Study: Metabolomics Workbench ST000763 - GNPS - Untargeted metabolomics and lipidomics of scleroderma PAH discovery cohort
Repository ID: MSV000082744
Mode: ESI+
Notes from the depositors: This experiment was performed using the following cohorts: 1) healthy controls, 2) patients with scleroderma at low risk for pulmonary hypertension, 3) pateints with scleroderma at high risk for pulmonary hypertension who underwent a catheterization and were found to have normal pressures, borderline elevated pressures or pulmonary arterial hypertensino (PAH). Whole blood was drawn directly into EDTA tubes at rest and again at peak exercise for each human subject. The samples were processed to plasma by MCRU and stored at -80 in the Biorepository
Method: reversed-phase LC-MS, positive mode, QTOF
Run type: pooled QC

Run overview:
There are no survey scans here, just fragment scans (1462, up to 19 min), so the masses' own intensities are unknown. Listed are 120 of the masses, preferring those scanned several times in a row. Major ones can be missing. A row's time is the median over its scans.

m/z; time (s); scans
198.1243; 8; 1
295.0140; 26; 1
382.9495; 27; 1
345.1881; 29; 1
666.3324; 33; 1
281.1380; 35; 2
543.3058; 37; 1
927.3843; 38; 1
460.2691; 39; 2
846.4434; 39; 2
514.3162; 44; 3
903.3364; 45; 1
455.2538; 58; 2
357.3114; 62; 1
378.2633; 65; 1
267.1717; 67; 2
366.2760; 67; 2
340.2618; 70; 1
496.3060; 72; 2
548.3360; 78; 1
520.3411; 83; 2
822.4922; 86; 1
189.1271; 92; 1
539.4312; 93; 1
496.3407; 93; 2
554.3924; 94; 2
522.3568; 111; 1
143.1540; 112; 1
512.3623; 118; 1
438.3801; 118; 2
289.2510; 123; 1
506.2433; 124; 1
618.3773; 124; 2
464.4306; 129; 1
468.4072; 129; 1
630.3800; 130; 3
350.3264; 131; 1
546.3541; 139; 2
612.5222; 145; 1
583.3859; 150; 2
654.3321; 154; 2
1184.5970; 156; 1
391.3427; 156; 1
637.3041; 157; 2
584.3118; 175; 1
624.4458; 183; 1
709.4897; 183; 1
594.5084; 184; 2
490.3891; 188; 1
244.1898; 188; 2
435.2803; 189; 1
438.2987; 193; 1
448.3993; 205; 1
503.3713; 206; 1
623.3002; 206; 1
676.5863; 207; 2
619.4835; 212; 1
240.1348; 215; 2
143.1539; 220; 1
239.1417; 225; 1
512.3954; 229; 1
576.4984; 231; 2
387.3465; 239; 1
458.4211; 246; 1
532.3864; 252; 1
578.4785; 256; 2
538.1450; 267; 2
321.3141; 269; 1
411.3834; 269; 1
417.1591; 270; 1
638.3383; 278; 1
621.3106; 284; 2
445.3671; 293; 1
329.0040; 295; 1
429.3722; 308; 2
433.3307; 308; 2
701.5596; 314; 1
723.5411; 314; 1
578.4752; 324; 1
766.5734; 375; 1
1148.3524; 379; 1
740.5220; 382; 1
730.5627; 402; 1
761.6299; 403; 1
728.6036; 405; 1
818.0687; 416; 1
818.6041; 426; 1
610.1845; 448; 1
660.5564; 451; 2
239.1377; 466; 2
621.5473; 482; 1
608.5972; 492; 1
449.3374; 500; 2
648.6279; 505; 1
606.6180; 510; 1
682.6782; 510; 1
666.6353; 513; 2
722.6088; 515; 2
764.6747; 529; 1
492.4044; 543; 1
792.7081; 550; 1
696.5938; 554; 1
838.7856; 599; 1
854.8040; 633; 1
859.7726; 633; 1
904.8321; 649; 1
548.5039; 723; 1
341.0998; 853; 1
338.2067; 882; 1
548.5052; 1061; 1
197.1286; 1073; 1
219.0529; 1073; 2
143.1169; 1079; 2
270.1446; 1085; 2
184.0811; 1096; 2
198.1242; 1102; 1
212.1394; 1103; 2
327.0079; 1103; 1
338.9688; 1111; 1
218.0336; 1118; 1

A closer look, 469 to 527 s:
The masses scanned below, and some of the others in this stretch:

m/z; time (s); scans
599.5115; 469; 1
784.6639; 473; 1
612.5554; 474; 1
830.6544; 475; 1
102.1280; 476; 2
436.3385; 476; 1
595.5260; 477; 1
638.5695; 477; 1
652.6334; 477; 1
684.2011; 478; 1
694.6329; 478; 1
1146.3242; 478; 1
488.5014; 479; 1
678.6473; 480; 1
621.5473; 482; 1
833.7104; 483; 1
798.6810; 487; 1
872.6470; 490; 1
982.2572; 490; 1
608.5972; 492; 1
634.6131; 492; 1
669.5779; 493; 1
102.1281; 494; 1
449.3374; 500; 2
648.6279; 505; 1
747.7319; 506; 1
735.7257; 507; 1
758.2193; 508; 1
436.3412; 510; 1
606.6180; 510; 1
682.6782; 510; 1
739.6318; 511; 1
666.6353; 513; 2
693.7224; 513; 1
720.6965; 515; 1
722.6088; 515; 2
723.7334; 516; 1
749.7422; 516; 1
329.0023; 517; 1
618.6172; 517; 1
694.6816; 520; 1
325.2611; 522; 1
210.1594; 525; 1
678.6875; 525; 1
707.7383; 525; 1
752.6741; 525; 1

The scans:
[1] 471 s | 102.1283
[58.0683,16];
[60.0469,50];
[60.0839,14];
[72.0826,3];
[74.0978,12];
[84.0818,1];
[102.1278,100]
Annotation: Ion formula probably C6H16N+.

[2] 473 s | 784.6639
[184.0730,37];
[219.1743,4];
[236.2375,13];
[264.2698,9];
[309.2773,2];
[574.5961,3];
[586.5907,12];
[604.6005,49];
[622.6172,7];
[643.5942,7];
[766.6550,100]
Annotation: Losses from the precursor: H2O to 766.6550, C6H12O6 to 604.6005. No formula scored well. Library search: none.

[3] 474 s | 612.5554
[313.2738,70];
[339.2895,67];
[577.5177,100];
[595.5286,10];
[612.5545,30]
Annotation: Fragments are those of a diacylglycerol. Mass fits DG 16:0_18:1, C37H70O5, as [M+NH4]+.
Peaks: 612.5545: C37H74NO5+ (precursor); 595.5286: C37H71O5+; 577.5177: C37H69O4+; 339.2895: C21H39O3+; 313.2738: C19H37O3+

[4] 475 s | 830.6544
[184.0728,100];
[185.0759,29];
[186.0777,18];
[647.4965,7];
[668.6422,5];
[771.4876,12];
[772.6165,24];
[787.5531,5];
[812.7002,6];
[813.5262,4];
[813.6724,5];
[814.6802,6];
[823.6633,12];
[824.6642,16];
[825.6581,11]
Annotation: Ion formula probably C47H91NO8P+. What was isolated is the M+2 isotope of that ion.

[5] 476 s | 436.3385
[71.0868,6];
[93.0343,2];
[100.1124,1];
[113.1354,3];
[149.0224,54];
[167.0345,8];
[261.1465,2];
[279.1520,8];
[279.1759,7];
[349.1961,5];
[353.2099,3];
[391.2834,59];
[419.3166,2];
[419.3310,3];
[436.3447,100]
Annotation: Ion formula probably C26H46NO4+. This scan alone may not settle the call.

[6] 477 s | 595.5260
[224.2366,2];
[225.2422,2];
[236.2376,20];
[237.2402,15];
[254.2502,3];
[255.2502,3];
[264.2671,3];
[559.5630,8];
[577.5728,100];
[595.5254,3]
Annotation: Comes out with scan 3, and together they fit one molecule, C37H70O5, as [M+NH4]+ there and [M+H]+ here. The ion is then C37H71O5+.

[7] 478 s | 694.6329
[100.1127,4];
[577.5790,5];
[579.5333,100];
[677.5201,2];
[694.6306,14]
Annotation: Ion formula probably C43H84NO5+. Confidence 0.70.
Peaks: 694.6306: C43H84NO5+ (precursor); 579.5333: C37H71O4+

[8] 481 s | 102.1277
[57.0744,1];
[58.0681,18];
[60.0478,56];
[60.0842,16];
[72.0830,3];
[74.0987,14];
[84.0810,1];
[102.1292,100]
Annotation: Ion formula probably C6H16N+.

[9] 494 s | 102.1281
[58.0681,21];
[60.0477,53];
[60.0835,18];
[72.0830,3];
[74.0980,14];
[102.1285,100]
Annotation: Ion formula probably C6H16N+.

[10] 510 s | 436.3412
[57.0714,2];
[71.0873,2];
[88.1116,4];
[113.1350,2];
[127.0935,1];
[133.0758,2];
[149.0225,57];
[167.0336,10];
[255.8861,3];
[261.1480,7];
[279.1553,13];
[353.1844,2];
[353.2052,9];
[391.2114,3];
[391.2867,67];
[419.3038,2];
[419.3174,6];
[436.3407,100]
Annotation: Ion formula probably C26H46NO4+. This scan alone may not settle the call.

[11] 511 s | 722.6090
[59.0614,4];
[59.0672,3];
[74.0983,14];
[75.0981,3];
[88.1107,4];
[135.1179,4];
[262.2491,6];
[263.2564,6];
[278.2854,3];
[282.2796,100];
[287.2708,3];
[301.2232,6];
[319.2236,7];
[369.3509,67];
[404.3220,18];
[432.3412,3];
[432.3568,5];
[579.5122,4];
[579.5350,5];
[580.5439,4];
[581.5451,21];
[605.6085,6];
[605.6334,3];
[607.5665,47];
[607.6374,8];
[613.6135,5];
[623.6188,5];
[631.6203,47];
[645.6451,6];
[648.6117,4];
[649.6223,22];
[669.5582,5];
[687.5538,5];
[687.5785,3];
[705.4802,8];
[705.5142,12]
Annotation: Ion formula probably C47H80NO4+. This scan alone may not settle the call. Confidence 0.78.
Peaks: 669.5582: C47H73O2+; 631.6203: C46H79+; 607.5665: C39H75O4+; 579.5350: C37H71O4+; 369.3509: C27H45+; 282.2796: C18H36NO+; 135.1179: C10H15+

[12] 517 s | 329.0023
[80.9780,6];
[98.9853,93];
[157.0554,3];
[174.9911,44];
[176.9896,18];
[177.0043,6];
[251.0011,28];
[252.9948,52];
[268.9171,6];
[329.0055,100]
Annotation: No formula scored well. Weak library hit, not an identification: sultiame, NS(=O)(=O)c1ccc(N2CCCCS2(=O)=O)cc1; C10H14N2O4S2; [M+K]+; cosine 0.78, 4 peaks.

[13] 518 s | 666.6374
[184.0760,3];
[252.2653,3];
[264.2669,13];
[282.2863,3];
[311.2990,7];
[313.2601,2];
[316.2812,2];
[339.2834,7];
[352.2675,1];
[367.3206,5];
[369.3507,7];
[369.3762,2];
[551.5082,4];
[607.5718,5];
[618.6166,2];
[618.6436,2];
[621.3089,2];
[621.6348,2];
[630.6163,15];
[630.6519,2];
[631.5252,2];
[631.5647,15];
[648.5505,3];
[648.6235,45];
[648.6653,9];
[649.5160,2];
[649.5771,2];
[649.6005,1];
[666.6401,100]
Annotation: Ion formula probably C42H84NO4+. This scan alone may not settle the call.

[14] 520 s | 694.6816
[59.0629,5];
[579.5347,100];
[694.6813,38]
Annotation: Reads as inorganic or metal-containing ion. Confidence 0.80.

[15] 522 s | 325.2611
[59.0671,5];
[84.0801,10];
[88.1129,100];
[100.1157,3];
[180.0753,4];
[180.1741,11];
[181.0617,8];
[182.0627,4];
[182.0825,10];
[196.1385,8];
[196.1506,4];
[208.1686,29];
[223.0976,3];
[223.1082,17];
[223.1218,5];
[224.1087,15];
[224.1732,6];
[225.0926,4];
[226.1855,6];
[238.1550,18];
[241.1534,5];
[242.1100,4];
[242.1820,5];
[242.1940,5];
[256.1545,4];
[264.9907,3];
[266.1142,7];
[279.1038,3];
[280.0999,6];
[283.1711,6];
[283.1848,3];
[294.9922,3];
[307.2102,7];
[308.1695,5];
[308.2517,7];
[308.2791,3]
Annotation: By mass alone: 88.1129 C5H14N+, 84.0801 C5H10N+. No formula scored well. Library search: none.

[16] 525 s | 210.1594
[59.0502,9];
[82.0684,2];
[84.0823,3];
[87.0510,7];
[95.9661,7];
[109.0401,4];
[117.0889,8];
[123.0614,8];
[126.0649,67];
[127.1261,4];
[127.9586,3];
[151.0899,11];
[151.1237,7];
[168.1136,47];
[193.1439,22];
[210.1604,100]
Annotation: Ion formula probably C11H20N3O+. This scan alone may not settle the call.

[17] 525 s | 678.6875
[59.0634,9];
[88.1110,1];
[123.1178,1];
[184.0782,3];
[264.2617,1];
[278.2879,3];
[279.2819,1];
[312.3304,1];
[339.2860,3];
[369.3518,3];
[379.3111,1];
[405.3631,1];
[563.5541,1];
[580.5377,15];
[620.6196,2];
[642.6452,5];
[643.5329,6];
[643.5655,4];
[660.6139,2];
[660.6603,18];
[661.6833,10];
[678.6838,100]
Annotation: Reads as inorganic or metal-containing ion. This scan alone may not settle the call. Confidence 0.59.

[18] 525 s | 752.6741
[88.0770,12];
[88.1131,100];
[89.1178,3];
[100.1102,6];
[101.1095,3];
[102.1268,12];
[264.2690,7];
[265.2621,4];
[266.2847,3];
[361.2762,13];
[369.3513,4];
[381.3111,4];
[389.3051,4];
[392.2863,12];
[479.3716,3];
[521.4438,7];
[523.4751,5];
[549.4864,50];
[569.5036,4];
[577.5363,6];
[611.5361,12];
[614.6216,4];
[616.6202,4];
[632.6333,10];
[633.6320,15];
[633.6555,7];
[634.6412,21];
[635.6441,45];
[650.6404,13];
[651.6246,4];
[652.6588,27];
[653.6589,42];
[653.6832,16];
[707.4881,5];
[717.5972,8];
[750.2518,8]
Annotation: Ion formula probably C46H90NO6+. This scan alone may not settle the call. Confidence 0.72.
Peaks: 653.6832: C43H89O3+; 652.6588: C42H86NO3+; 633.6555: C43H85O2+; 632.6333: C42H82NO2+; 549.4864: C35H65O4+; 523.4751: C33H63O4+; 389.3051: C25H41O3+; 264.2690: C18H34N+

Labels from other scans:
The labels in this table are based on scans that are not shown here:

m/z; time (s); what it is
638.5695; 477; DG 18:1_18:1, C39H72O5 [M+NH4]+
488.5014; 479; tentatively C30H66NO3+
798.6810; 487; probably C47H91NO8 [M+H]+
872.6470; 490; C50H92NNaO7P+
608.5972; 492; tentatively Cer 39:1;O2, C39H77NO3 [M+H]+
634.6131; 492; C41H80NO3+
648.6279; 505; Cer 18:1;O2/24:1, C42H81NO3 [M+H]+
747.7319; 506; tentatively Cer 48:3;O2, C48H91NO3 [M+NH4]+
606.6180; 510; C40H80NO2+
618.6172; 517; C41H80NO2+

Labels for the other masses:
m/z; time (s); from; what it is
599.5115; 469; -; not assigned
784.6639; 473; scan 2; not assigned
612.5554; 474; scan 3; DG 16:0_18:1, C37H70O5 [M+NH4]+
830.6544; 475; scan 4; perhaps an isotope peak of C47H91NO8P+
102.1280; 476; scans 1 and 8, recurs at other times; tentatively C6H16N+ (perhaps background, or a peak's tail)
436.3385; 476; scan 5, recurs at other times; tentatively C26H46NO4+ (perhaps background, or a peak's tail)
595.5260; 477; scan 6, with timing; probably [M+H]+ of the molecule that gives 612.5554 (DG 16:0_18:1)
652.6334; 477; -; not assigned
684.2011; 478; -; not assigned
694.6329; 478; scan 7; tentatively C43H84NO5+
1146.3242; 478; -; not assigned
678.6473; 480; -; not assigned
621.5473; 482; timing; probably [M+H]+ of the molecule that gives 638.5695 (DG 18:1_18:1)
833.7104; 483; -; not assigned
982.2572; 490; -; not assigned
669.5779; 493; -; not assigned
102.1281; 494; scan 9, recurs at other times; tentatively C6H16N+ (perhaps background, or a peak's tail)
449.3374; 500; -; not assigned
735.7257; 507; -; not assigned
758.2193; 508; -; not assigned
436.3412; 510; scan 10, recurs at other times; tentatively C26H46NO4+ (perhaps background, or a peak's tail)
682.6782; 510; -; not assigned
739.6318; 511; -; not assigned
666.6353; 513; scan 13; tentatively C42H84NO4+
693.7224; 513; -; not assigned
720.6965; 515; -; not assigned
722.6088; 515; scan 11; tentatively C47H80NO4+
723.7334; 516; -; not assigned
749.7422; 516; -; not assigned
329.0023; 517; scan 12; not assigned
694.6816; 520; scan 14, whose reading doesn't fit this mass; not assigned
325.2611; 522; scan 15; not assigned
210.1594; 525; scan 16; tentatively C11H20N3O+
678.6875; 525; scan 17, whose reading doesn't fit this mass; not assigned
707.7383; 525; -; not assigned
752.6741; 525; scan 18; tentatively C46H90NO6+

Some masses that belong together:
- At 474 s, 2 masses probably come from one molecule, DG 16:0_18:1 (C37H70O5): 612.5554 [M+NH4]+ and 595.5260 [M+H]+.
- At 477 s, 2 masses probably come from one molecule, DG 18:1_18:1 (C39H72O5): 638.5695 [M+NH4]+ and 621.5473 [M+H]+.